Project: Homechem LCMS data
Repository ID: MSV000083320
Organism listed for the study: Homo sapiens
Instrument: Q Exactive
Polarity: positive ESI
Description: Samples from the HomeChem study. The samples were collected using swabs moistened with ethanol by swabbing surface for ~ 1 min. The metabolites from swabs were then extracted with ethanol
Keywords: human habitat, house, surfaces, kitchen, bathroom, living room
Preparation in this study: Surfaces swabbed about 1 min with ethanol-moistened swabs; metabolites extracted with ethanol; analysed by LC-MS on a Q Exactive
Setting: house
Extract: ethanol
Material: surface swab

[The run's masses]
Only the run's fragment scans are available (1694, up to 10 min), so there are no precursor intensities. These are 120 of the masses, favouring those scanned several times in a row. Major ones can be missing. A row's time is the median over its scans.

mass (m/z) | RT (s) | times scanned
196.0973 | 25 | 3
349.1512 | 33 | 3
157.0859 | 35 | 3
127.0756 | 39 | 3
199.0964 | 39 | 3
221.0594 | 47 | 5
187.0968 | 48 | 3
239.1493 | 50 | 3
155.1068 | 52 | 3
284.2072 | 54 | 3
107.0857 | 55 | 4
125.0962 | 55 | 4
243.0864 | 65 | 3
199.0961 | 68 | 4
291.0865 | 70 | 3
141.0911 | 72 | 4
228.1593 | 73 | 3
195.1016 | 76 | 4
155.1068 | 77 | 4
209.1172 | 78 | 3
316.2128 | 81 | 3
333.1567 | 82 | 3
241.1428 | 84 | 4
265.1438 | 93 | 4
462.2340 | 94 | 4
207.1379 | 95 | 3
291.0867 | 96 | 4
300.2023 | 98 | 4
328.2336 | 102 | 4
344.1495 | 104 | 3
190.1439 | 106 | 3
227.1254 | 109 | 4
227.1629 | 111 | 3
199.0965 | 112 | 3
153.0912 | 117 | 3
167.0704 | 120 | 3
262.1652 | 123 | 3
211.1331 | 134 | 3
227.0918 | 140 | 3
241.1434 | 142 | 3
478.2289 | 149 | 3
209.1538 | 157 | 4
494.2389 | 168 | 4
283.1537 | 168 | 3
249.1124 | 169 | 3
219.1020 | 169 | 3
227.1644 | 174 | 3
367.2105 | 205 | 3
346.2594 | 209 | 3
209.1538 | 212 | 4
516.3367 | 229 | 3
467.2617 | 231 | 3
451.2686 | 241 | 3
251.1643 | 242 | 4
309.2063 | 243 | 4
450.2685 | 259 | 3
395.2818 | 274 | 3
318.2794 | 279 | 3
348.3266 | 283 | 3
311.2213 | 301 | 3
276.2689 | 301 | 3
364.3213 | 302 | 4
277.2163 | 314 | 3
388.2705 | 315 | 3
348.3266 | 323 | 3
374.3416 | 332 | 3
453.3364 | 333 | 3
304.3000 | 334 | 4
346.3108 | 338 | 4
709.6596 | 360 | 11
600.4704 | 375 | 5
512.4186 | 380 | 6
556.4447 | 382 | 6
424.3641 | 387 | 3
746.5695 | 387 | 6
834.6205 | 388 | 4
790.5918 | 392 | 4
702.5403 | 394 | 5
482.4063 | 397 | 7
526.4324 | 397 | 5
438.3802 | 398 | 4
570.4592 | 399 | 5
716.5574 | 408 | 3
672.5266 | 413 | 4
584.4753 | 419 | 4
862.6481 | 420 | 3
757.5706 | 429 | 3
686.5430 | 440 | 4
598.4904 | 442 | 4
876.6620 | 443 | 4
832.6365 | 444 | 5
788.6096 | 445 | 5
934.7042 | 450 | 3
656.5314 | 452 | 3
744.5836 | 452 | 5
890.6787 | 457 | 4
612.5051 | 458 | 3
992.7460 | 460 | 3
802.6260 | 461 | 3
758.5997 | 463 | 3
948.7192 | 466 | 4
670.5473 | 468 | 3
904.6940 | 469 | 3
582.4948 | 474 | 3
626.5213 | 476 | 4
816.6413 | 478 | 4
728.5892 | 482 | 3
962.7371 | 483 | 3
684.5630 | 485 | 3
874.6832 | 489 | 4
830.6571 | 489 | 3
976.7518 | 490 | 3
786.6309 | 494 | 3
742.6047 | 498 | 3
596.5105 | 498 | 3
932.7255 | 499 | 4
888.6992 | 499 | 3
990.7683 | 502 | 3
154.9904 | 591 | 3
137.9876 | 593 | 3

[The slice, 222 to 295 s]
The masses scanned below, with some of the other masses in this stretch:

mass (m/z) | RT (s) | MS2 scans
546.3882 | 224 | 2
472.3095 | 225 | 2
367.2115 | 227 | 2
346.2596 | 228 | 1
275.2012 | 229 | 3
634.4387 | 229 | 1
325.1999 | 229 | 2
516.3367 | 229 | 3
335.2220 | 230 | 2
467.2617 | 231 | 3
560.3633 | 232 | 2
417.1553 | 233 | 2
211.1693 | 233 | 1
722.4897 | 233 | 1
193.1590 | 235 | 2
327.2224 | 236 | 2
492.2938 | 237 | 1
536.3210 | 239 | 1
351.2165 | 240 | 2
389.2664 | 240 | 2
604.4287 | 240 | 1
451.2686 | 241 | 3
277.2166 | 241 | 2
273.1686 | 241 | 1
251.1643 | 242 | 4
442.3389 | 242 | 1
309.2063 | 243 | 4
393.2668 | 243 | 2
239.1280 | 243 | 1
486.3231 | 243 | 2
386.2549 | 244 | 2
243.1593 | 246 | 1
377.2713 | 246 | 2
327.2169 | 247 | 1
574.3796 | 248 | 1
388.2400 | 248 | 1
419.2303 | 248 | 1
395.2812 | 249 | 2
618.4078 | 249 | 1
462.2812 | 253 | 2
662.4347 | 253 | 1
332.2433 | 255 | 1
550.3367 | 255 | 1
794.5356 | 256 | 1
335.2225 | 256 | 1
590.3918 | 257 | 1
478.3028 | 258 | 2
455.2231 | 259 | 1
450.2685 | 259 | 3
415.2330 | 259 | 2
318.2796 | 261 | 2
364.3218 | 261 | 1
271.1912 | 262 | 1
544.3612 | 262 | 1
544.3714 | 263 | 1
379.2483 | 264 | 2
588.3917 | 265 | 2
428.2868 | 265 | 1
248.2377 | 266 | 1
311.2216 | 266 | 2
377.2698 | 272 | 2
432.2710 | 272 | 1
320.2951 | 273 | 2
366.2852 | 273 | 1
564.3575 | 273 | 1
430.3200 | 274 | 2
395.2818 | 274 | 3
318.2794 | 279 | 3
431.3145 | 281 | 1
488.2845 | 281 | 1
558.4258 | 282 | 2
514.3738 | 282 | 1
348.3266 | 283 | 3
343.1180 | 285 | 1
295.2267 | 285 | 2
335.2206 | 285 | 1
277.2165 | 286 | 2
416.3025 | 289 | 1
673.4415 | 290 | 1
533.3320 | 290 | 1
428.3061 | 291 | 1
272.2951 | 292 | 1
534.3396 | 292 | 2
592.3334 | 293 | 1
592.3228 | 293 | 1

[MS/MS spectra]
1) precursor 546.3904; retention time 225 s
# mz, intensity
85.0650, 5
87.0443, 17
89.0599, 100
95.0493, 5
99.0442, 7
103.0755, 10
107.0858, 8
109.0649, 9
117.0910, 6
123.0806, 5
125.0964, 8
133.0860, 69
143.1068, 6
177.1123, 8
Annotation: Fragments with one fitting formula: 143.1068 C8H15O2+, 133.0860 C6H13O3+, 125.0964 C8H13O+, 117.0910 C6H13O2+, 109.0649 C7H9O+, 107.0858 C8H11+, 103.0755 C5H11O2+, 99.0442 C5H7O2+, 89.0599 C4H9O2+, 87.0443 C4H7O2+, 85.0650 C5H9O+. Often a marker: 133.0860 (polyethylene glycol unit), 89.0599 (polyethylene glycol unit); isomers are possible. Formula: undetermined. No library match.

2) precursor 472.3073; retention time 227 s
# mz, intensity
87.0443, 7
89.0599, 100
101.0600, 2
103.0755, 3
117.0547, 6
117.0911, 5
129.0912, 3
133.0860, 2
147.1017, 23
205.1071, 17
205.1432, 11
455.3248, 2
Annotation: Ranked ion formulas (unconfirmed): C28H42NO5+, score 0.62. Under C28H42NO5+: peaks explained: 205.1432 C10H21O4+, 205.1071 C9H17O5+, 147.1017 C7H15O3+, 117.0911 C6H13O2+, 117.0547 C5H9O3+, 87.0443 C4H7O2+. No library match.

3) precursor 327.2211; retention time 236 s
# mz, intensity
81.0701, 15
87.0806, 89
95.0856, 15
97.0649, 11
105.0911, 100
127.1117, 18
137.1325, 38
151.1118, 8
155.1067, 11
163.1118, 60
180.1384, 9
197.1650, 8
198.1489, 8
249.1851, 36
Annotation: Fragments with one fitting formula: 163.1118 C11H15O+, 151.1118 C10H15O+, 137.1325 C10H17+, 127.1117 C8H15O+, 105.0911 C5H13O2+, 97.0649 C6H9O+, 95.0856 C7H11+, 87.0806 C5H11O+, 81.0701 C6H9+. Formula: undetermined. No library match.

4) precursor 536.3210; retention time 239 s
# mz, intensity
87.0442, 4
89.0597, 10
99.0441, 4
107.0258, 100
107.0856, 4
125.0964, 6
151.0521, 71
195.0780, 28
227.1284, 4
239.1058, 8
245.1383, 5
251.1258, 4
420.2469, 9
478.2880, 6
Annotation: Fragments with one fitting formula: 125.0964 C8H13O+, 89.0597 C4H9O2+. Formula: undetermined. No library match.

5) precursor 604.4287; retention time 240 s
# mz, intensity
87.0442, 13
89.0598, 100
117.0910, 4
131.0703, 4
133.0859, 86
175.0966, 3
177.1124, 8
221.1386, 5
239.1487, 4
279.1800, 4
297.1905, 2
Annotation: Likely formula C28H58O12 ([M+NH4]+, ion C28H62NO12+). Class: Organooxygen compounds.
Candidates for C28H58O12 [M+NH4]+, with the chance of each: CC(CO)OCC(C)OCC(C)OCC(C)OCC(C)OCC(C)OCCOCCOCCOCCOCCO (in silico) 0.09; CC(O)COC(C)COC(C)COC(C)COC(C)COC(C)COCCOCCOCCOCCOCCO (in silico) 0.04; something else 0.87
Peak formulas, by exact mass: 279.1800 C13H27O6+; 221.1386 C10H21O5+; 177.1124 C8H17O4+; 133.0859 C6H13O3+; 89.0598 C4H9O2+; 87.0442 C4H7O2+

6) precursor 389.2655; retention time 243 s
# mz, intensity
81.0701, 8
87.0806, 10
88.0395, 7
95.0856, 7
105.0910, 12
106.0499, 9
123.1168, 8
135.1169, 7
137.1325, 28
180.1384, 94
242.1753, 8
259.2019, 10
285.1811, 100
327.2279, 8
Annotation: Tentative composition C19H37N2O6+.
Peak formulas, by exact mass: 327.2279 C17H31N2O4+ (loss of C2H6O2); 285.1811 C14H25N2O4+; 259.2019 C13H27N2O3+; 242.1753 C13H24NO3+; 180.1384 C11H18NO+; 137.1325 C10H17+; 135.1169 C10H15+; 123.1168 C9H15+; 106.0499 C3H8NO3+; 105.0910 C5H13O2+; 95.0856 C7H11+; 88.0395 C3H6NO2+; 87.0806 C5H11O+; 81.0701 C6H9+

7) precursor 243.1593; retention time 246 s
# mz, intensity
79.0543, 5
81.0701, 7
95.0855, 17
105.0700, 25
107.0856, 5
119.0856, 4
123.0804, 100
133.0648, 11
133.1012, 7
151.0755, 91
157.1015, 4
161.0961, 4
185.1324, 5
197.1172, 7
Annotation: Likely formula C13H22O4 ([M+H]+, ion C13H23O4+).
Peak formulas, by exact mass: 197.1172 C11H17O3+ (loss of C2H6O); 157.1015 C12H13+; 133.1012 C10H13+; 133.0648 C9H9O+; 123.0804 C8H11O+; 107.0856 C8H11+; 105.0700 C8H9+; 95.0855 C7H11+; 81.0701 C6H9+; 79.0543 C6H7+

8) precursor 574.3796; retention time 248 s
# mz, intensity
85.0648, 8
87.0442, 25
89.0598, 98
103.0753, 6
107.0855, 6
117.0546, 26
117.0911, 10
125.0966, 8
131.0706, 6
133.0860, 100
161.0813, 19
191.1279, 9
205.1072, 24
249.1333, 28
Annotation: Likely formula C26H52O12 ([M+NH4]+, ion C26H56NO12+).
Peak formulas, by exact mass: 249.1333 C11H21O6+; 205.1072 C9H17O5+; 191.1279 C9H19O4+; 161.0813 C7H13O4+; 133.0860 C6H13O3+; 131.0706 C6H11O3+; 125.0966 C8H13O+; 117.0911 C6H13O2+; 117.0546 C5H9O3+; 107.0855 C8H11+; 103.0753 C5H11O2+; 89.0598 C4H9O2+; 87.0442 C4H7O2+; 85.0648 C5H9O+

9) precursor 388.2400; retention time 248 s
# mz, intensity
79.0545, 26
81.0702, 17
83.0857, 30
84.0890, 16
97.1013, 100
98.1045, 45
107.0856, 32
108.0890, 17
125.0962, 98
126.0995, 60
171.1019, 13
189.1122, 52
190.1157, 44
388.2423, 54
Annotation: The ion is C20H35O7+. The selected precursor is its M+1 isotope peak.

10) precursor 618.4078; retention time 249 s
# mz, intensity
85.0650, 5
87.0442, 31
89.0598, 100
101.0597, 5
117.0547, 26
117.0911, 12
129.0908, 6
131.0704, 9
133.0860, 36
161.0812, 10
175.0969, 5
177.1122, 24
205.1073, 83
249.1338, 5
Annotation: Likely formula C28H56O13 ([M+NH4]+, ion C28H60NO13+). Class: Carboxylic acids and derivatives.
Candidates for C28H56O13 [M+NH4]+, with the chance of each: COCCOCCOCCOCCOCCOCCOCCOCCOCCOCCOCCC(=O)OC(C)(C)C 0.07; CCOC(=O)CCOCCOCCOCCOCCOCCOCCOCCOCCOCCOCCOC(C)C 0.03; something else 0.90
Peak formulas, by exact mass: 249.1338 C11H21O6+; 205.1073 C9H17O5+; 177.1122 C8H17O4+; 175.0969 C8H15O4+; 161.0812 C7H13O4+; 133.0860 C6H13O3+; 131.0704 C6H11O3+; 129.0908 C7H13O2+; 117.0911 C6H13O2+; 117.0547 C5H9O3+; 101.0597 C5H9O2+; 89.0598 C4H9O2+; 87.0442 C4H7O2+; 85.0650 C5H9O+

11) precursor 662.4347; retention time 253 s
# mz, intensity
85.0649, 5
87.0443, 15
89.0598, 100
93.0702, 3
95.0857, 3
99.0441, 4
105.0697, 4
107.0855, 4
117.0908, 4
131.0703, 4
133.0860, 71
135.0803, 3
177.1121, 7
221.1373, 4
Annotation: Likely formula C30H60O14 ([M+NH4]+, ion C30H64NO14+).
Peak formulas, by exact mass: 177.1121 C8H17O4+; 133.0860 C6H13O3+; 117.0908 C6H13O2+; 107.0855 C8H11+; 99.0441 C5H7O2+; 89.0598 C4H9O2+; 87.0443 C4H7O2+; 85.0649 C5H9O+

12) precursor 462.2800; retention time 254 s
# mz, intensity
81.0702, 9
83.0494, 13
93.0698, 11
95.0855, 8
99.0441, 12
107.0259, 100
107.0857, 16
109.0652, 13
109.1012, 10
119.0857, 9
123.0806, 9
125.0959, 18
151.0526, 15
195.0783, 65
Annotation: Fragments with one fitting formula: 125.0959 C8H13O+, 123.0806 C8H11O+, 119.0857 C9H11+, 109.1012 C8H13+, 109.0652 C7H9O+, 107.0857 C8H11+, 99.0441 C5H7O2+, 95.0855 C7H11+, 93.0698 C7H9+, 83.0494 C5H7O+, 81.0702 C6H9+. Formula: undetermined. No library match.

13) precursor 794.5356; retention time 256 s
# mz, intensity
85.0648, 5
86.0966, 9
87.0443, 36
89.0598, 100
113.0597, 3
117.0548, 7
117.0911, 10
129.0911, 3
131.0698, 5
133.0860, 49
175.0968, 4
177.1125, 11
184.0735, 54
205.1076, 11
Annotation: Fragments with one fitting formula: 133.0860 C6H13O3+, 117.0911 C6H13O2+, 117.0548 C5H9O3+, 89.0598 C4H9O2+, 87.0443 C4H7O2+, 86.0966 C5H12N+. Often a marker: 133.0860 (polyethylene glycol unit), 89.0598 (polyethylene glycol unit); isomers are possible. Formula: undetermined. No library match.

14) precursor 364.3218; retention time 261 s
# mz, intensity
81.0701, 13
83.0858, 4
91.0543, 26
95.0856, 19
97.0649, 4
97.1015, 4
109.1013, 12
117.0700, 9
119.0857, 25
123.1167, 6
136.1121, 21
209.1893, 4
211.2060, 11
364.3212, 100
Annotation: Tentative composition C23H42NO2+.
Peak formulas, by exact mass: 364.3212 C23H42NO2+ precursor; 211.2060 C14H27O+; 209.1893 C14H25O+; 136.1121 C9H14N+; 123.1167 C9H15+; 119.0857 C9H11+; 117.0700 C9H9+; 109.1013 C8H13+; 97.1015 C7H13+; 97.0649 C6H9O+; 95.0856 C7H11+; 91.0543 C7H7+; 83.0858 C6H11+; 81.0701 C6H9+

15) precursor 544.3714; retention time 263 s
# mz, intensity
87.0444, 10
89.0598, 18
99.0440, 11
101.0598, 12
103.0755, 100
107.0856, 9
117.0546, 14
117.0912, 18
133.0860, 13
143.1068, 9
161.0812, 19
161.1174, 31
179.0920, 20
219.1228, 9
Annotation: Tentative composition C25H54NO11+. This scan alone may not settle the call.
Peak formulas, by exact mass: 219.1228 C10H19O5+; 179.0920 C7H15O5+; 161.1174 C8H17O3+; 161.0812 C7H13O4+; 143.1068 C8H15O2+; 133.0860 C6H13O3+; 117.0912 C6H13O2+; 117.0546 C5H9O3+; 107.0856 C8H11+; 103.0755 C5H11O2+; 101.0598 C5H9O2+; 99.0440 C5H7O2+; 89.0598 C4H9O2+; 87.0444 C4H7O2+

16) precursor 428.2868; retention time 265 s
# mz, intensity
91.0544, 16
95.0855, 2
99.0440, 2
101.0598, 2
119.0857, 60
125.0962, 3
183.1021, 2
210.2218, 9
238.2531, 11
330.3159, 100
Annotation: Fragments with one fitting formula: 119.0857 C9H11+, 91.0544 C7H7+. Often a marker: 91.0544 (benzyl or tropylium); isomers are possible. Formula: undetermined. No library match.

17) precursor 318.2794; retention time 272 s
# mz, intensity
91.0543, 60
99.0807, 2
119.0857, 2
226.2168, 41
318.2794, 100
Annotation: The ion is C21H36NO+. Class: Benzene and substituted derivatives.
Peak formulas, by exact mass: 318.2794 C21H36NO+ precursor; 226.2168 C14H28NO+ (loss of C7H8); 119.0857 C9H11+; 91.0543 C7H7+

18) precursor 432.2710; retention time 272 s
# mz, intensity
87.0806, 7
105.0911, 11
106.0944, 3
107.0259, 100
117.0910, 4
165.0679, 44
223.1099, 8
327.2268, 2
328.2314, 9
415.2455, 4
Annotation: Fragments with one fitting formula: 105.0911 C5H13O2+, 87.0806 C5H11O+. Formula: undetermined. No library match.

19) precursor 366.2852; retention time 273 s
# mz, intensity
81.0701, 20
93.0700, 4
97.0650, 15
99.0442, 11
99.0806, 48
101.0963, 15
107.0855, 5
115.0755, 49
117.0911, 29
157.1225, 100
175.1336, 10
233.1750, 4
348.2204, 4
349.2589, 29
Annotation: Likely formula C18H36O6 ([M+NH4]+, ion C18H40NO6+).
Candidates for C18H36O6 [M+NH4]+, with the chance of each: CC1COC(C)COC(C)COC(C)COC(C)COC(C)CO1 0.07; 1,5,9,13,17,21-hexaoxacyclotetracosane, C1COCCCOCCCOCCCOCCCOCCCOC1 0.04; C=CCOCC(C)OCC(C)OCC(C)OCC(C)OCC(C)O 0.04; something else 0.85
Peak formulas, by exact mass: 349.2589 C18H37O6+ (loss of NH3); 175.1336 C9H19O3+; 157.1225 C9H17O2+; 117.0911 C6H13O2+; 115.0755 C6H11O2+; 107.0855 C8H11+; 101.0963 C6H13O+; 99.0806 C6H11O+; 99.0442 C5H7O2+; 97.0650 C6H9O+; 93.0700 C7H9+; 81.0701 C6H9+

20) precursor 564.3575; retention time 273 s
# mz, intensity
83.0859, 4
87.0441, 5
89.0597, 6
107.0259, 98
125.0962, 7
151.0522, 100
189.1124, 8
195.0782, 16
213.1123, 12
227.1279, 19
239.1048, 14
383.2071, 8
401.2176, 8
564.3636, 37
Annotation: Fragments with one fitting formula: 125.0962 C8H13O+, 89.0597 C4H9O2+. Formula: undetermined. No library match.

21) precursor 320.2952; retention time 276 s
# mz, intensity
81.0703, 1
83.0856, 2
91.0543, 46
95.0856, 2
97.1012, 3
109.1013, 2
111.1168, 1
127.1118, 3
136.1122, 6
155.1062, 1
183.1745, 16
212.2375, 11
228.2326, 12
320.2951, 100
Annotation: Likely formula C21H38NO ([M]+, ion C21H38NO+). Class: Benzene and substituted derivatives.
Peak formulas, by exact mass: 320.2951 C21H38NO+ precursor; 228.2326 C14H30NO+ (loss of C7H8); 212.2375 C14H30N+; 183.1745 C12H23O+; 136.1122 C9H14N+; 127.1118 C8H15O+; 97.1012 C7H13+; 95.0856 C7H11+; 91.0543 C7H7+; 83.0856 C6H11+

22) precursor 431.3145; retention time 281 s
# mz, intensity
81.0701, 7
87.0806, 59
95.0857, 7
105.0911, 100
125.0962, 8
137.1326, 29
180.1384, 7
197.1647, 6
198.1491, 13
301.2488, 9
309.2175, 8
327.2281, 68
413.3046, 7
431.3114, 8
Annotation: Fragments with one fitting formula: 137.1326 C10H17+, 125.0962 C8H13O+, 105.0911 C5H13O2+, 95.0857 C7H11+, 87.0806 C5H11O+, 81.0701 C6H9+. Formula: undetermined. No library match.

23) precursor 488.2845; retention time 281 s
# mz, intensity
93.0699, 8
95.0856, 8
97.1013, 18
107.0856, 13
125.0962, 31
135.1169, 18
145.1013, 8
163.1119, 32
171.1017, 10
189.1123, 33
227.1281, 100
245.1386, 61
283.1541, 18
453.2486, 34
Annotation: Fragments with one fitting formula: 171.1017 C9H15O3+, 163.1119 C11H15O+, 145.1013 C11H13+, 135.1169 C10H15+, 125.0962 C8H13O+, 107.0856 C8H11+, 97.1013 C7H13+, 95.0856 C7H11+, 93.0699 C7H9+. Ranked ion formulas (unconfirmed): C24H42NO9+, score 0.21. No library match.

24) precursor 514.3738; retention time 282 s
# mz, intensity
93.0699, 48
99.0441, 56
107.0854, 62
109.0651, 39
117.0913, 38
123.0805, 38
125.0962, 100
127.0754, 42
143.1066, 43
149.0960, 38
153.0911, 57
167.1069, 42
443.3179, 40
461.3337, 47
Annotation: Tentative composition C28H52NO7+. This scan alone may not settle the call.
Peak formulas, by exact mass: 167.1069 C10H15O2+; 153.0911 C9H13O2+; 149.0960 C10H13O+; 143.1066 C8H15O2+; 127.0754 C7H11O2+; 125.0962 C8H13O+; 123.0805 C8H11O+; 117.0913 C6H13O2+; 109.0651 C7H9O+; 107.0854 C8H11+; 99.0441 C5H7O2+; 93.0699 C7H9+

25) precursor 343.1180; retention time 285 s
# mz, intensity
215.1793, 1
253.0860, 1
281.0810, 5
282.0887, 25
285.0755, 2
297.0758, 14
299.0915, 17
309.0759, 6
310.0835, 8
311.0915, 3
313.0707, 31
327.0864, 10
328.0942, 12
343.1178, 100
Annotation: Scutellarein tetramethyl ether, COc1ccc(-c2cc(=O)c3c(OC)c(OC)c(OC)cc3o2)cc1 or a close isomer (C19H18O6, [M+H]+). Class: Flavonoids.
Candidates for C19H18O6 [M+H]+, with the chance of each: Scutellarein tetramethyl ether, COc1ccc(-c2cc(=O)c3c(OC)c(OC)c(OC)cc3o2)cc1 0.39; 2-(4-hydroxy-3-methylphenyl)-5,6,7-trimethoxychromen-4-one, COc1cc2oc(-c3ccc(O)c(C)c3)cc(=O)c2c(OC)c1OC 0.03; something else 0.58
Peak formulas, by exact mass: 343.1178 C19H19O6+ precursor; 328.0942 C18H16O6+•; 327.0864 C18H15O6+ (loss of CH4); 313.0707 C17H13O6+ (loss of C2H6); 311.0915 C18H15O5+ (loss of CH4O); 310.0835 C18H14O5+•; 309.0759 C18H13O5+; 299.0915 C17H15O5+ (loss of C2H4O); 297.0758 C17H13O5+ (loss of C2H6O); 285.0755 C16H13O5+ (loss of C3H6O); 282.0887 C17H14O4+•; 281.0810 C17H13O4+ (loss of C2H6O2); 253.0860 C16H13O3+ (loss of C3H6O3)

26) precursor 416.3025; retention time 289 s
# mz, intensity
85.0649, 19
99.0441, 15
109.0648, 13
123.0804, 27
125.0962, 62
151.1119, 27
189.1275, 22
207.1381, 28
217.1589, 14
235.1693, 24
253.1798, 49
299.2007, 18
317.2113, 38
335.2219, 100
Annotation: Fragments with one fitting formula: 151.1119 C10H15O+, 125.0962 C8H13O+, 123.0804 C8H11O+, 109.0648 C7H9O+, 99.0441 C5H7O2+, 85.0649 C5H9O+. Ranked ion formulas (unconfirmed): C22H42NO6+, score 0.27. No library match.

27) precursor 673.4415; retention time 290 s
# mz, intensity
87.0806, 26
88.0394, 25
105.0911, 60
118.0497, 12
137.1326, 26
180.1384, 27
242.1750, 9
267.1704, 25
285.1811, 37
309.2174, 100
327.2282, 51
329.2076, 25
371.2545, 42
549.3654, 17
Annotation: Fragments with one fitting formula: 137.1326 C10H17+, 118.0497 C4H8NO3+, 105.0911 C5H13O2+, 88.0394 C3H6NO2+, 87.0806 C5H11O+. Formula: undetermined. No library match.

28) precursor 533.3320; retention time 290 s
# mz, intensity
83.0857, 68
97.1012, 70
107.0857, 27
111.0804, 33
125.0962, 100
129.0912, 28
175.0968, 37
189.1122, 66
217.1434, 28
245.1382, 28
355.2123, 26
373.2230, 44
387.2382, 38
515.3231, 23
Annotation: Tentative composition C27H49O10+.
Peak formulas, by exact mass: 515.3231 C27H47O9+ (loss of H2O); 387.2382 C20H35O7+; 373.2230 C19H33O7+; 355.2123 C19H31O6+; 245.1382 C12H21O5+; 217.1434 C11H21O4+; 189.1122 C9H17O4+; 175.0968 C8H15O4+; 129.0912 C7H13O2+; 125.0962 C8H13O+; 111.0804 C7H11O+; 107.0857 C8H11+; 97.1012 C7H13+; 83.0857 C6H11+

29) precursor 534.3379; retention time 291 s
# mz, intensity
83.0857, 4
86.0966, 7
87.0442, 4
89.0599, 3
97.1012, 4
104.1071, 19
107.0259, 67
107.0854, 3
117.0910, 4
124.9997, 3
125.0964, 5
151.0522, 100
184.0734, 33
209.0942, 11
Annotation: Fragments with one fitting formula: 125.0964 C8H13O+, 104.1071 C5H14NO+, 86.0966 C5H12N+. Often a marker: 104.1071 (choline); isomers are possible. Ranked ion formulas (unconfirmed): C27H53NO5PS+, score 0.16. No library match.

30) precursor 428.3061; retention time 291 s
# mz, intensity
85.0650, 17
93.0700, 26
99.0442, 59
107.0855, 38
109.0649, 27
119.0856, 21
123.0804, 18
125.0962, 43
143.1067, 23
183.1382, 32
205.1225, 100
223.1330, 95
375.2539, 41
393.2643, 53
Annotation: Fragments with one fitting formula: 143.1067 C8H15O2+, 125.0962 C8H13O+, 123.0804 C8H11O+, 119.0856 C9H11+, 109.0649 C7H9O+, 107.0855 C8H11+, 99.0442 C5H7O2+, 93.0700 C7H9+, 85.0650 C5H9O+. Formula: undetermined. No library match.

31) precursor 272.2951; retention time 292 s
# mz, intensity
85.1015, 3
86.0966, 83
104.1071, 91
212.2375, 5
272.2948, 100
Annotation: The ion is C17H38NO+.
Peak formulas, by exact mass: 272.2948 C17H38NO+ precursor; 212.2375 C14H30N+ (loss of C3H8O); 104.1071 C5H14NO+; 86.0966 C5H12N+

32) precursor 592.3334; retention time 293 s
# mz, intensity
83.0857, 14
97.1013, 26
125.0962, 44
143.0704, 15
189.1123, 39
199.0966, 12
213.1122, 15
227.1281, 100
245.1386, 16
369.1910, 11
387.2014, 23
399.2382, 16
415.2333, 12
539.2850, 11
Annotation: Tentative composition C28H50NO12+.
Peak formulas, by exact mass: 539.2850 C28H43O10+ (loss of 2 H2O + NH3); 415.2333 C21H35O8+; 399.2382 C21H35O7+; 387.2014 C19H31O8+; 369.1910 C19H29O7+; 245.1386 C12H21O5+; 227.1281 C12H19O4+; 213.1122 C11H17O4+; 199.0966 C10H15O4+; 189.1123 C9H17O4+; 143.0704 C7H11O3+; 125.0962 C8H13O+; 97.1013 C7H13+; 83.0857 C6H11+

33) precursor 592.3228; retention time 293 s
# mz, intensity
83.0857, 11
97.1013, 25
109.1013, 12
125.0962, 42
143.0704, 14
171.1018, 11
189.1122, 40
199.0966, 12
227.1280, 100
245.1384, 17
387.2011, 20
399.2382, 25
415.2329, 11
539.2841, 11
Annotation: Fragments with one fitting formula: 171.1018 C9H15O3+, 143.0704 C7H11O3+, 125.0962 C8H13O+, 109.1013 C8H13+, 97.1013 C7H13+, 83.0857 C6H11+. Ranked ion formulas (unconfirmed): C30H46N3O9+, score 0.46. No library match.

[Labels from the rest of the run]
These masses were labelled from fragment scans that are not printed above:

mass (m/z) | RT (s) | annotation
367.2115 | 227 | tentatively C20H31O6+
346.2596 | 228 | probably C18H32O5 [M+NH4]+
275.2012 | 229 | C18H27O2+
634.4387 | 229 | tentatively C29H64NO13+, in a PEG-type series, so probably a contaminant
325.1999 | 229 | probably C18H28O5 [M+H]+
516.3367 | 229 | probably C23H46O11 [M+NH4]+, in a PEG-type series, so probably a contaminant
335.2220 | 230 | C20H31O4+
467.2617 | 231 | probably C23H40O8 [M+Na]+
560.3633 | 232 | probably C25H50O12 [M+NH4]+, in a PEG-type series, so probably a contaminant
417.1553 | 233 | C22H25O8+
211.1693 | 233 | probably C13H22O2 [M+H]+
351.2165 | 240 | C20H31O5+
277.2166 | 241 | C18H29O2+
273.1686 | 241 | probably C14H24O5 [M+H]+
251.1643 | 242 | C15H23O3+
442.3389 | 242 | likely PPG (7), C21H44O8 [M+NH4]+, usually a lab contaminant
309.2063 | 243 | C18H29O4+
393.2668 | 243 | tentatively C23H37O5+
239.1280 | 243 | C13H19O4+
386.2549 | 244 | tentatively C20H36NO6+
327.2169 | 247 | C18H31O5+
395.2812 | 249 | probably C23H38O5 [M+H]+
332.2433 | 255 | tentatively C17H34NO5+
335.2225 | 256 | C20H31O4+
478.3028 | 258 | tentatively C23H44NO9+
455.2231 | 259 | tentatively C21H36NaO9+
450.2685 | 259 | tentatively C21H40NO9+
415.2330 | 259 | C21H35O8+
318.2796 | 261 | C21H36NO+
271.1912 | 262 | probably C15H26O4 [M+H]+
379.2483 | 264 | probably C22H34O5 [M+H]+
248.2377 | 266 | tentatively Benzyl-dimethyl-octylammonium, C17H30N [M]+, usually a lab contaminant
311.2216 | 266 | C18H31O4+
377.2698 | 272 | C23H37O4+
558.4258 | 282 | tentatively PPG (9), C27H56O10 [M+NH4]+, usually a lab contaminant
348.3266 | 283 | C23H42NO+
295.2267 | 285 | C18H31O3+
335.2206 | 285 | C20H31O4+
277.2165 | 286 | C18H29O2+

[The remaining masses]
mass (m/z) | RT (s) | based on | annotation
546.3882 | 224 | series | probably an ethoxylated polymer, one of a series 44.026 Da apart in neutral mass
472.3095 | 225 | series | probably an ethoxylated polymer, one of a series 44.026 Da apart in neutral mass
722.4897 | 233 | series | probably an ethoxylated polymer, one of a series 44.026 Da apart in neutral mass
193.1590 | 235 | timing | probably [M+H-H2O]+ of the molecule that gives 211.1693 (C13H22O2)
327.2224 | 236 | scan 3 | unknown
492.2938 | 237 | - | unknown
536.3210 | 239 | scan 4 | unknown
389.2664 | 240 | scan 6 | tentatively C19H37N2O6+
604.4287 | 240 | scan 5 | probably C28H58O12 [M+NH4]+, in a PEG-type series, so probably a contaminant
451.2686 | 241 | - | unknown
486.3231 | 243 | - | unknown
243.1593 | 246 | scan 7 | probably C13H22O4 [M+H]+
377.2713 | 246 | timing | probably [M+H-H2O]+ of the molecule that gives 395.2812 (C23H38O5)
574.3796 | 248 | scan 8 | probably C26H52O12 [M+NH4]+
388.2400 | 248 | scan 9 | perhaps an isotope peak of C20H35O7+
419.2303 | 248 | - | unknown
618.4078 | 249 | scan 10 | probably C28H56O13 [M+NH4]+
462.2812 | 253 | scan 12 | unknown
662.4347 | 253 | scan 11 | probably C30H60O14 [M+NH4]+
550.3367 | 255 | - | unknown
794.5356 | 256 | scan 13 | unknown
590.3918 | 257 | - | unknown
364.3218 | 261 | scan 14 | tentatively C23H42NO2+
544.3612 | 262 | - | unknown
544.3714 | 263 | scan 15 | tentatively C25H54NO11+
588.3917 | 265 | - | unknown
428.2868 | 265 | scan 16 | unknown
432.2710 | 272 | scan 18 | unknown
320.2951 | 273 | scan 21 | probably C21H38NO [M]+
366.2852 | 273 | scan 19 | probably C18H36O6 [M+NH4]+
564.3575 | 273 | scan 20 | unknown
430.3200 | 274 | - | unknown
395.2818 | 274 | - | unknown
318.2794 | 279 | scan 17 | C21H36NO+
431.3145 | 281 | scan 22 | unknown
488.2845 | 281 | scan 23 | unknown
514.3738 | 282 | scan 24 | tentatively C28H52NO7+
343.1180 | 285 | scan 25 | Scutellarein tetramethyl ether or an isomer, C19H18O6 [M+H]+
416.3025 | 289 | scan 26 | unknown
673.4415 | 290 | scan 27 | unknown
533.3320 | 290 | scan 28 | tentatively C27H49O10+
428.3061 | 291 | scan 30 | unknown
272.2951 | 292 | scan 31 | C17H38NO+
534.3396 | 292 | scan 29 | unknown
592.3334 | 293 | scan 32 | tentatively C28H50NO12+
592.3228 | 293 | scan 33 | unknown

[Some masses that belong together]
- At 233 s, 2 masses probably come from one molecule, C13H22O2: 211.1693 [M+H]+ and 193.1590 [M+H-H2O]+.
- At 249 s, 2 masses probably come from one molecule, C23H38O5: 395.2812 [M+H]+ and 377.2713 [M+H-H2O]+.